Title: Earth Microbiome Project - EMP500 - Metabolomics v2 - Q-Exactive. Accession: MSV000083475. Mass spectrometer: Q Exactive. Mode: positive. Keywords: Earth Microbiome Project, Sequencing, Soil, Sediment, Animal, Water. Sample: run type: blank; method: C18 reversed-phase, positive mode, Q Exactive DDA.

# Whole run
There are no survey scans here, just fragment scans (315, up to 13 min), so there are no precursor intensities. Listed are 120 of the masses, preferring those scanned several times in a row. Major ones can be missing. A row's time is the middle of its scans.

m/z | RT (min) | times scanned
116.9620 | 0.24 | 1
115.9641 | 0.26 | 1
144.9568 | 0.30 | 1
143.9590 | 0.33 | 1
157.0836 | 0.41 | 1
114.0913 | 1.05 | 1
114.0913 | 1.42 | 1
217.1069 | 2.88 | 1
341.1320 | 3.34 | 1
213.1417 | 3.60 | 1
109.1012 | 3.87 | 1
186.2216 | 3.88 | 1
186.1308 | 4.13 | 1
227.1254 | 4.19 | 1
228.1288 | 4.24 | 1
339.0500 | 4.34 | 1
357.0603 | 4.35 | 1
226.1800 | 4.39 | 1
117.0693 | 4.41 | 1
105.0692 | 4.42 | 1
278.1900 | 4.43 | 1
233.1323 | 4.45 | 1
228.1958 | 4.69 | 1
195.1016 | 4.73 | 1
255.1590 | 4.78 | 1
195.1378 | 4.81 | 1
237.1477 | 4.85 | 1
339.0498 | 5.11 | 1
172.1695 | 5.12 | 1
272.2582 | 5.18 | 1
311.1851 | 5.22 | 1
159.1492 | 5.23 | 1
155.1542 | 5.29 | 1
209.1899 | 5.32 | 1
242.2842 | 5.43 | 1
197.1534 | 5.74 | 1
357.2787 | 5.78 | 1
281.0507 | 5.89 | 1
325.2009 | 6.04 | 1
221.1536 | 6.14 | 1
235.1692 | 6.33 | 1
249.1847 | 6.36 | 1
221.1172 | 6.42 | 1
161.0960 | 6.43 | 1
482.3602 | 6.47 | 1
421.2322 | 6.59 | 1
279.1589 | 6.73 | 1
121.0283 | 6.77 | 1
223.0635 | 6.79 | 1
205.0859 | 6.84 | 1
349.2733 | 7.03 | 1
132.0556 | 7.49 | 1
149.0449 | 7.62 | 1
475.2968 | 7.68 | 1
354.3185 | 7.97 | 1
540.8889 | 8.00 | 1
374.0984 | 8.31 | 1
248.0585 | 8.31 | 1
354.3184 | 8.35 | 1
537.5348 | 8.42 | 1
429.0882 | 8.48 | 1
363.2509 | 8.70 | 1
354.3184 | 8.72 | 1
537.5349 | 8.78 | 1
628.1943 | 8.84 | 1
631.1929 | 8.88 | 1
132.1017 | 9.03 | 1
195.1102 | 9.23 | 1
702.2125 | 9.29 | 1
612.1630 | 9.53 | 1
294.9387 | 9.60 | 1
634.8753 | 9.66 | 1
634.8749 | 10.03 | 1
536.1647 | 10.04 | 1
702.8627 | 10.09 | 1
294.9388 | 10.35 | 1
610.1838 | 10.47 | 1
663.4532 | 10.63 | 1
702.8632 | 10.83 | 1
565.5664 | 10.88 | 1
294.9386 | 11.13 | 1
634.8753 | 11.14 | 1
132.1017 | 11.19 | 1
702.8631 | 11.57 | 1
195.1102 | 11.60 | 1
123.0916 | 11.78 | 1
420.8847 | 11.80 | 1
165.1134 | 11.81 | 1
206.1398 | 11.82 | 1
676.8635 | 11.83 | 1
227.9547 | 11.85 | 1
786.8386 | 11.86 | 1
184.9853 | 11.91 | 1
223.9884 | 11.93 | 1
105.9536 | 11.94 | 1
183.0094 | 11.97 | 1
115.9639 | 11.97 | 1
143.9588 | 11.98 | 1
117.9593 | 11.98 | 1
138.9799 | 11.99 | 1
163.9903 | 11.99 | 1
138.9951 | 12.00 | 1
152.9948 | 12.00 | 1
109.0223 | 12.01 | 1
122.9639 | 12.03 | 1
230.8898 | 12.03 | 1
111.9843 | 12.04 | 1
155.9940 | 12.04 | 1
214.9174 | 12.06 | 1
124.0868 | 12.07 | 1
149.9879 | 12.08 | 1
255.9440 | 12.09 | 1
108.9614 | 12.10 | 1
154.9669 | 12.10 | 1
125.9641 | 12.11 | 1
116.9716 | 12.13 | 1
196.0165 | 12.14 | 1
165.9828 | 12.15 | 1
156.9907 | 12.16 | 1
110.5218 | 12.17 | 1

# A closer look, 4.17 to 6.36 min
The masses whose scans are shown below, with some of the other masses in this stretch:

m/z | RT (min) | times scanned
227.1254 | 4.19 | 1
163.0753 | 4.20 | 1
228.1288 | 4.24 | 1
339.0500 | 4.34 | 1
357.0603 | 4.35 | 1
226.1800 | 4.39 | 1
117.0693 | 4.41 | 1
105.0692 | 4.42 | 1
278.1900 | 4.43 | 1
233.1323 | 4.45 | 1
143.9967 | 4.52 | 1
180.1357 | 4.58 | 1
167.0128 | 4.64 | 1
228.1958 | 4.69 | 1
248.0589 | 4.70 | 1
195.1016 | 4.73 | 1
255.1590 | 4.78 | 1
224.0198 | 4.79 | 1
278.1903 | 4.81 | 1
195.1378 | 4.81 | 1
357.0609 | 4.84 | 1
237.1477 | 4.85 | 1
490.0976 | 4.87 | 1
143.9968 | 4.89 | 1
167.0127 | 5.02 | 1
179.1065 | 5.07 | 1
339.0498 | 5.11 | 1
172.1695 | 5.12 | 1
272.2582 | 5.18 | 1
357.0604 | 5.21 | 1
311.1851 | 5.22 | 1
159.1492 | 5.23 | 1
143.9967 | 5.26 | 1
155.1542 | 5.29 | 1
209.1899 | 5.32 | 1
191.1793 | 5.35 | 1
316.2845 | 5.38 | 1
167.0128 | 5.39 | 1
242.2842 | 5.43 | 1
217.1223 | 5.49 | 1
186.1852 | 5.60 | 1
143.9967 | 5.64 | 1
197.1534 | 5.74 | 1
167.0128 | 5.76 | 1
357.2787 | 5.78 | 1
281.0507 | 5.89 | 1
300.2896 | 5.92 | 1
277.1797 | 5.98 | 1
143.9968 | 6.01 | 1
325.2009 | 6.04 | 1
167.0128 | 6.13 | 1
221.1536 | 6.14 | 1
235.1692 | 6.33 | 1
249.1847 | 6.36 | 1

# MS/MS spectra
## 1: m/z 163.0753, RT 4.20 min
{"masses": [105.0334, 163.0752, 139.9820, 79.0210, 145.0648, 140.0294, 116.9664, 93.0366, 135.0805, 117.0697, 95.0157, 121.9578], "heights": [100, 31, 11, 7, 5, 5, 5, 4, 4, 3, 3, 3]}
Composition C10H11O2+; not identified further. (p = 1.00).
Annotated peaks: 163.0752 = C10H11O2+ precursor; 145.0648 = C10H9O+; 105.0334 = C7H5O+
Possible structures for C10H10O2 [M+H]+ (probability): Allyl benzoate, C=CCOC(=O)c1ccccc1 (29%); Benzoylacetone, CC(=O)CC(=O)c1ccccc1 (17%); other (54%)

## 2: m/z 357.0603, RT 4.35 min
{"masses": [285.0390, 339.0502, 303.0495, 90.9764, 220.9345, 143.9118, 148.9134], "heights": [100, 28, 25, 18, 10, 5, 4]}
Composition C18H13O8+; not identified further. (p = 1.00).
Annotated peaks: 339.0502 = C18H11O7+; 303.0495 = C15H11O7+; 285.0390 = C15H9O6+

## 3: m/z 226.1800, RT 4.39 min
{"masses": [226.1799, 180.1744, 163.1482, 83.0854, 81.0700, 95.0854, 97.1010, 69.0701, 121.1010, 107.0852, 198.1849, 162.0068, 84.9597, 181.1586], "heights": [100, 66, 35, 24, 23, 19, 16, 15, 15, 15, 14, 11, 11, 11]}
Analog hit: FA 13:1;O2 | [M+H-H2O]+ | delta -0.9840 | +HN -O. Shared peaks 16, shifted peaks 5. That gives C13H24NO2+. Reads as O replaced by NH (such as acid to amide). The formula is firmer than the structure.
Annotated peaks: 226.1799 = C13H24NO2+ precursor; 181.1586 = C12H21O+; 180.1744 = C12H22N+; 163.1482 = C12H19+; 121.1010 = C9H13+; 107.0852 = C8H11+; 97.1010 = C7H13+; 95.0854 = C7H11+; 83.0854 = C6H11+; 81.0700 = C6H9+; 69.0701 = C5H9+

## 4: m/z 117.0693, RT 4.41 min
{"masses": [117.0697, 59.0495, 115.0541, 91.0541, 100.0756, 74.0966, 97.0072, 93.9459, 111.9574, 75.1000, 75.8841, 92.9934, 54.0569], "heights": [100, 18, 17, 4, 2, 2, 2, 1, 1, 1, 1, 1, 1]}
Composition C9H9+; not identified further. This scan alone may not settle the call.

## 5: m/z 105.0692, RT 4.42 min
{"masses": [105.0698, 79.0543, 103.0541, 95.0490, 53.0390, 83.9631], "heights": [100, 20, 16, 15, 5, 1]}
Formula: undetermined. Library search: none.

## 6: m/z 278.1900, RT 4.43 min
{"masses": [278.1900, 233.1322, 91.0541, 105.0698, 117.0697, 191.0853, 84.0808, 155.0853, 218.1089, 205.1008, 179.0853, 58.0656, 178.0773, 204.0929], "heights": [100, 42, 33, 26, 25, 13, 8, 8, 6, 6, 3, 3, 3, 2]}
Neutral formula C20H23N ([M+H]+); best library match Amitriptyline, SMILES CN(C)CCC=C1c2ccccc2CCc2ccccc21.
Annotated peaks: 278.1900 = C20H24N+ precursor; 233.1322 = C18H17+; 218.1089 = C17H14+•; 205.1008 = C16H13+ (piece *C=C1c2ccccc2CCc2ccccc21); 191.0853 = C15H11+; 179.0853 = C14H11+; 155.0853 = C12H11+; 117.0697 = C9H9+; 105.0698 = C8H9+; 91.0541 = C7H7+ benzyl/tropylium; 84.0808 = C5H10N+; 58.0656 = C3H8N+ dimethyliminium

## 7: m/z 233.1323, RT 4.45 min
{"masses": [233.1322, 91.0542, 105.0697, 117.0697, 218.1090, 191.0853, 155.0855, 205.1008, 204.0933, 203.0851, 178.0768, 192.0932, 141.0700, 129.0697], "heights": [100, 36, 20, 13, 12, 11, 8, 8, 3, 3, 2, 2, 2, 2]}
Composition C18H17+; not identified further. (p = 1.00).
Annotated peaks: 233.1322 = C18H17+ precursor; 218.1090 = C17H14+•; 205.1008 = C16H13+; 203.0851 = C16H11+; 191.0853 = C15H11+; 155.0855 = C12H11+; 141.0700 = C11H9+; 129.0697 = C10H9+; 117.0697 = C9H9+; 105.0697 = C8H9+; 91.0542 = C7H7+

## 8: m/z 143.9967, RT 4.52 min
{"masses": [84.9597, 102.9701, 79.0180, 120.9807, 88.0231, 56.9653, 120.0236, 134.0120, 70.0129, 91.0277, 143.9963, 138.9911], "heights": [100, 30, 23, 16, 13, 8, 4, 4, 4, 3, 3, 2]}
Reads as inorganic or metal-containing ion. This scan alone may not settle the call. (p = 0.78)

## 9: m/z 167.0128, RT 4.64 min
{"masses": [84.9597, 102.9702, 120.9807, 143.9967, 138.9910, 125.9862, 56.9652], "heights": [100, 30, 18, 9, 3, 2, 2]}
Reads as inorganic or metal-containing ion. (p = 0.80)

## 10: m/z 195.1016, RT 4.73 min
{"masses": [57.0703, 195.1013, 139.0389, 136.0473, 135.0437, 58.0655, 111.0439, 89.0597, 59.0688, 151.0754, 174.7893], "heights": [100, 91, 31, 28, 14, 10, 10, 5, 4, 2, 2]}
Tentative composition C11H15O3+. (p = 0.50).
Annotated peaks: 195.1013 = C11H15O3+ precursor; 139.0389 = C7H7O3+; 135.0437 = C8H7O2+; 111.0439 = C6H7O2+; 57.0703 = C4H9+

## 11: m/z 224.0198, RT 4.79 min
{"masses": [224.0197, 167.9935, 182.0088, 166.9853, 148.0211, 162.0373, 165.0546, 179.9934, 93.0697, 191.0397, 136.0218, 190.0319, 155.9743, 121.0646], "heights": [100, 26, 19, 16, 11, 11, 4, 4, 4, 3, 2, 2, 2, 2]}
[M+H]+ of C10H9NOS2, probably 1-(1,3-benzothiazol-2-ylsulfanyl)propan-2-one, CC(=O)CSc1nc2ccccc2s1. (p = 0.75).
Annotated peaks: 224.0197 = C10H10NOS2+ precursor; 191.0397 = C10H9NOS+•; 190.0319 = C10H8NOS+; 182.0088 = C8H8NS2+; 179.9934 = C8H6NS2+; 167.9935 = C7H6NS2+ (piece *Sc1nc2ccccc2s1); 166.9853 = C7H5NS2+•; 162.0373 = C9H8NS+; 148.0211 = C8H6NS+; 136.0218 = C7H6NS+ (piece *c1nc2ccccc2s1); 121.0646 = C8H9O+; 93.0697 = C7H9+
Possible structures for C10H9NOS2 [M+H]+ (probability): 1-(1,3-benzothiazol-2-ylsulfanyl)propan-2-one, CC(=O)CSc1nc2ccccc2s1 (75%); other (25%)

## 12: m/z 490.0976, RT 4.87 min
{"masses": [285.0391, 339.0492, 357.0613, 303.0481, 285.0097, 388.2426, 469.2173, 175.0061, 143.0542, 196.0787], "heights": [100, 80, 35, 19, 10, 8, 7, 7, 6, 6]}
[M+NH4]+ of C22H16O12, probably Fumarprotocetraric Acid, Cc1cc(O)c(C=O)c2c1C(=O)Oc1c(COC(=O)C=CC(=O)O)c(O)c(C(=O)O)c(C)c1O2. (p = 0.86).
Annotated peaks: 357.0613 = C18H13O8+; 339.0492 = C18H11O7+; 285.0391 = C15H9O6+; 285.0097 = C7H9O12+
Possible structures (probability): Fumarprotocetraric Acid, Cc1cc(O)c(C=O)c2c1C(=O)Oc1c(COC(=O)C=CC(=O)O)c(O)c(C(=O)O)c(C)c1O2 as [M+NH4]+ (86%); Cc1cc(O)c(C=O)c2c1C(=O)Oc1c(CO)c(O)c(C(=O)NC(CC(=O)O)C(=O)O)c(C)c1O2 as [M+H]+ (in silico) (3%); other (11%)

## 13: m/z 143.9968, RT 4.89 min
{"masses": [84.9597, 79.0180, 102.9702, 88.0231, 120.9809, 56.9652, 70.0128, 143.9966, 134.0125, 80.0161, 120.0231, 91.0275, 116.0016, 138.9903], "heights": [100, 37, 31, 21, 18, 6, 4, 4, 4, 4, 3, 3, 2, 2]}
Reads as inorganic or metal-containing ion. This scan alone may not settle the call. (p = 0.78)

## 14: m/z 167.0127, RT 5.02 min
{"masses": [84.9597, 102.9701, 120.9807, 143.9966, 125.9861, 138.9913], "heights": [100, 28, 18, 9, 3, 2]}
Reads as inorganic or metal-containing ion. (p = 0.80)

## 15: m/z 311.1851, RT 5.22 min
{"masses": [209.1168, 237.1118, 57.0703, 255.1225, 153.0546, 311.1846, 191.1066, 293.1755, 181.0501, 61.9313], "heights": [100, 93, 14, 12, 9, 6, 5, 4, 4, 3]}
C17H27O5+; most likely C17H26O5 as [M+H]+. No structure assigned. (p = 0.83).
Annotated peaks: 311.1846 = C17H27O5+ precursor; 293.1755 = C17H25O4+; 255.1225 = C13H19O5+; 237.1118 = C13H17O4+; 209.1168 = C12H17O3+; 191.1066 = C12H15O2+; 181.0501 = C9H9O4+; 153.0546 = C8H9O3+; 57.0703 = C4H9+

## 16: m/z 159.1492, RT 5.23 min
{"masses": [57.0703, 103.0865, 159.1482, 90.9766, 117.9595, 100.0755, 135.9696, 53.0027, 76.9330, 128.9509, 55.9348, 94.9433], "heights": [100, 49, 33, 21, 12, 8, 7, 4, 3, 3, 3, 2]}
[M+H]+ of C8H18N2O, probably N-Nitrosodibutylamine (NDBA), CCCCN(CCCC)N=O. (p = 0.72).
Annotated peaks: 159.1482 = C8H19N2O+ precursor; 103.0865 = C4H11N2O+ (piece *N(CCCC)N=O); 100.0755 = C5H10NO+; 57.0703 = C4H9+ (piece *CCCC)
Possible structures for C8H18N2O [M+H]+ (probability): N-Nitrosodibutylamine (NDBA), CCCCN(CCCC)N=O (72%); N,N-bis(2-methylpropyl)nitrous amide, CC(C)CN(CC(C)C)N=O (9%); other (19%)

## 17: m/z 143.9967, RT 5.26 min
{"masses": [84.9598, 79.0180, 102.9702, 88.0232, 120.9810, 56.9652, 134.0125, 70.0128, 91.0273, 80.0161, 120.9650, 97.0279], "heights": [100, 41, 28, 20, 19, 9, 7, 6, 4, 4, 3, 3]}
Reads as inorganic or metal-containing ion. This scan alone may not settle the call. (p = 0.78)

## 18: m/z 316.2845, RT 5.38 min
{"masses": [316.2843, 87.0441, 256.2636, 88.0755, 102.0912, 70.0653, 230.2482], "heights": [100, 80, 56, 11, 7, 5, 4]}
Tentatively 2-[dodecyl(2-hydroxyethyl)amino]ethyl acetate, CCCCCCCCCCCCN(CCO)CCOC(C)=O or a related isomer (C18H37NO3, [M+H]+). (p = 0.51).
Annotated peaks: 316.2843 = C18H38NO3+ precursor; 256.2636 = C16H34NO+; 230.2482 = C14H32NO+; 102.0912 = C5H12NO+; 88.0755 = C4H10NO+; 87.0441 = C4H7O2+; 70.0653 = C4H8N+
Possible structures for C18H37NO3 [M+H]+ (probability): 2-[dodecyl(2-hydroxyethyl)amino]ethyl acetate, CCCCCCCCCCCCN(CCO)CCOC(C)=O (35%); other (65%)

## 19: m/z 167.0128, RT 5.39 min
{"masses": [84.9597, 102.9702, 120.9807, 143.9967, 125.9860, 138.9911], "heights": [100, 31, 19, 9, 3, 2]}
Reads as inorganic or metal-containing ion. (p = 0.80)

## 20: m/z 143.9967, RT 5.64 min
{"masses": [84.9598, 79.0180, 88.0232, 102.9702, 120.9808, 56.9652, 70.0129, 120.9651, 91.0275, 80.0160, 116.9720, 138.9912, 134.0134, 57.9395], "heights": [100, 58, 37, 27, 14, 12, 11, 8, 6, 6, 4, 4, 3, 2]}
Reads as inorganic or metal-containing ion. This scan alone may not settle the call. (p = 0.78)

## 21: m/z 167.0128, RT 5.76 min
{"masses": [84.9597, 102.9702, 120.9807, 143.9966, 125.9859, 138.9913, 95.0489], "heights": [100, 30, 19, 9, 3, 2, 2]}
Reads as inorganic or metal-containing ion. (p = 0.80)

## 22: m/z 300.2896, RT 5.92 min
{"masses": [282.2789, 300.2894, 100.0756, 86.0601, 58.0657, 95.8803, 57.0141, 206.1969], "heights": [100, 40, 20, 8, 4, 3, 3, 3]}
Tentatively the lipid SPB 18:1;O2 (C18H37NO2, [M+H]+). (p = 0.58).
Annotated peaks: 300.2894 = C18H38NO2+ precursor; 282.2789 = C18H36NO+; 100.0756 = C5H10NO+; 86.0601 = C4H8NO+; 58.0657 = C3H8N+

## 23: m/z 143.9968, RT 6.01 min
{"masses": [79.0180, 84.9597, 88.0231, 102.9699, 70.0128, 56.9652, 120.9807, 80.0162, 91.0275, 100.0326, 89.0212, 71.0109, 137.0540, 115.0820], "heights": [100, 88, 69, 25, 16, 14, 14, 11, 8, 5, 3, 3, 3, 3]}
Reads as inorganic or metal-containing ion. This scan alone may not settle the call. (p = 0.78)

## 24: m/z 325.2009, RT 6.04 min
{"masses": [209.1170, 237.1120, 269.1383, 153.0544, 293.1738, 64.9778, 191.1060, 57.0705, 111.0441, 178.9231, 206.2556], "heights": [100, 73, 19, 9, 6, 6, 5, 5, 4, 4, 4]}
C18H29O5+; most likely C18H28O5 as [M+H]+. No structure assigned. (p = 0.83).
Annotated peaks: 293.1738 = C17H25O4+; 269.1383 = C14H21O5+; 237.1120 = C13H17O4+; 209.1170 = C12H17O3+; 191.1060 = C12H15O2+; 153.0544 = C8H9O3+; 111.0441 = C6H7O2+; 57.0705 = C4H9+

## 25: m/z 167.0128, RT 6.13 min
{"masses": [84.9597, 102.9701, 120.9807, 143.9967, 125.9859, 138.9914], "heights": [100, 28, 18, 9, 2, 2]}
Reads as inorganic or metal-containing ion. (p = 0.80)

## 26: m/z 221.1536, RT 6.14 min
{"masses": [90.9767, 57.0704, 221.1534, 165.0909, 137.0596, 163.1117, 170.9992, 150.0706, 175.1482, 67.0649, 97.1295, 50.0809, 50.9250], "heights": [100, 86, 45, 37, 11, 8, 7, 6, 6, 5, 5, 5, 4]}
Composition C14H21O2+; not identified further. (p = 1.00).
Annotated peaks: 221.1534 = C14H21O2+ precursor; 175.1482 = C13H19+; 165.0909 = C10H13O2+; 163.1117 = C11H15O+; 137.0596 = C8H9O2+; 57.0704 = C4H9+

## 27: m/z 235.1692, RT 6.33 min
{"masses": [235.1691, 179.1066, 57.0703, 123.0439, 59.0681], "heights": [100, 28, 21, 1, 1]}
[M+H]+ of C15H22O2, probably 3,5-Ditert-butyl-4-hydroxybenzaldehyde, CC(C)(C)c1cc(C=O)cc(C(C)(C)C)c1O. (p = 0.88).
Annotated peaks: 235.1691 = C15H23O2+ precursor; 179.1066 = C11H15O2+ (piece *c1cc(C=O)cc(C(C)(C)C)c1O); 57.0703 = C4H9+ (piece *C(C)(C)C)
Possible structures for C15H22O2 [M+H]+ (probability): 3,5-Ditert-butyl-4-hydroxybenzaldehyde, CC(C)(C)c1cc(C=O)cc(C(C)(C)C)c1O (88%); 3,5-Di-tert-butylsalicylaldehyde, CC(C)(C)c1cc(C=O)c(O)c(C(C)(C)C)c1 (6%); other (6%)

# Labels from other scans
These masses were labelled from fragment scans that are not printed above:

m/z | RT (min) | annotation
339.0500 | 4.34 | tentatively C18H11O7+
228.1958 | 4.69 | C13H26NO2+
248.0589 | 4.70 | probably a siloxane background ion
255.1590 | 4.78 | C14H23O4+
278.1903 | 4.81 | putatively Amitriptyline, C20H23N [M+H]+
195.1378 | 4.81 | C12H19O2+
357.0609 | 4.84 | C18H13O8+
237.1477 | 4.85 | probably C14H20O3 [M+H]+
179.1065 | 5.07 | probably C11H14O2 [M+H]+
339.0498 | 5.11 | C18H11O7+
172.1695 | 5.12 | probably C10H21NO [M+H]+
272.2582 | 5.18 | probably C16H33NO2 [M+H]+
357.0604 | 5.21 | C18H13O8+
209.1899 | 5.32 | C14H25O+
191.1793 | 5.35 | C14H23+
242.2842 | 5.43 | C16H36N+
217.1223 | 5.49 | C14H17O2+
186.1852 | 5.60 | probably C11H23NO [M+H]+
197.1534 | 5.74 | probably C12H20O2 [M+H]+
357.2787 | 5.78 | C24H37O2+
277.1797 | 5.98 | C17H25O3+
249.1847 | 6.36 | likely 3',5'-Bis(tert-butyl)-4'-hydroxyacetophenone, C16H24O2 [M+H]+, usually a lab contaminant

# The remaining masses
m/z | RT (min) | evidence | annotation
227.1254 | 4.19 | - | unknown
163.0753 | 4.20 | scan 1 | C10H11O2+
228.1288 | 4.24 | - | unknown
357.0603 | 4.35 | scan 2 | C18H13O8+
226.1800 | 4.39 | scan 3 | C13H24NO2+
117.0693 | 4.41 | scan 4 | probably C9H9+
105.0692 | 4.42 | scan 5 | unknown
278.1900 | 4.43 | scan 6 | putatively Amitriptyline, C20H23N [M+H]+
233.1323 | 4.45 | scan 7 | C18H17+
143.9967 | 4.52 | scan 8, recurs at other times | probably an inorganic or metal-containing ion (perhaps background, or a peak's tail)
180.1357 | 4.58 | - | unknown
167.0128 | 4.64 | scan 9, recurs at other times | probably an inorganic or metal-containing ion (perhaps background, or a peak's tail)
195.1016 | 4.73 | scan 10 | tentatively C11H15O3+
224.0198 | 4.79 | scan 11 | likely 1-(1,3-benzothiazol-2-ylsulfanyl)propan-2-one, C10H9NOS2 [M+H]+, usually a lab contaminant
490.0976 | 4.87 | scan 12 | likely Fumarprotocetraric Acid, C22H16O12 [M+NH4]+
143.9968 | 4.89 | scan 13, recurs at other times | probably an inorganic or metal-containing ion (perhaps background, or a peak's tail)
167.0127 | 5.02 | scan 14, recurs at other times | probably an inorganic or metal-containing ion (perhaps background, or a peak's tail)
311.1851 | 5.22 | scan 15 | probably C17H26O5 [M+H]+
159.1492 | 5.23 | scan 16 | likely N-Nitrosodibutylamine (NDBA), C8H18N2O [M+H]+
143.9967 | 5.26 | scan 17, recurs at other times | probably an inorganic or metal-containing ion (perhaps background, or a peak's tail)
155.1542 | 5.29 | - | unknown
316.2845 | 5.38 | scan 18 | tentatively 2-[dodecyl(2-hydroxyethyl)amino]ethyl acetate or an isomer, C18H37NO3 [M+H]+, usually a lab contaminant
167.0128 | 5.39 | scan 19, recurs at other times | probably an inorganic or metal-containing ion (perhaps background, or a peak's tail)
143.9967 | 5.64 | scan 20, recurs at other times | probably an inorganic or metal-containing ion (perhaps background, or a peak's tail)
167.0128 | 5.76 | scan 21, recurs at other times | probably an inorganic or metal-containing ion (perhaps background, or a peak's tail)
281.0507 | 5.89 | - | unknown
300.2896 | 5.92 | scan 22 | tentatively SPB 18:1;O2, C18H37NO2 [M+H]+
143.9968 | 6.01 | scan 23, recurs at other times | probably an inorganic or metal-containing ion (perhaps background, or a peak's tail)
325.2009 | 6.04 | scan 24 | probably C18H28O5 [M+H]+
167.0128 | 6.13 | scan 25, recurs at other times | probably an inorganic or metal-containing ion (perhaps background, or a peak's tail)
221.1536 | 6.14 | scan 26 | C14H21O2+
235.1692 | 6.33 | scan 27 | likely 3,5-Ditert-butyl-4-hydroxybenzaldehyde, C15H22O2 [M+H]+, usually a lab contaminant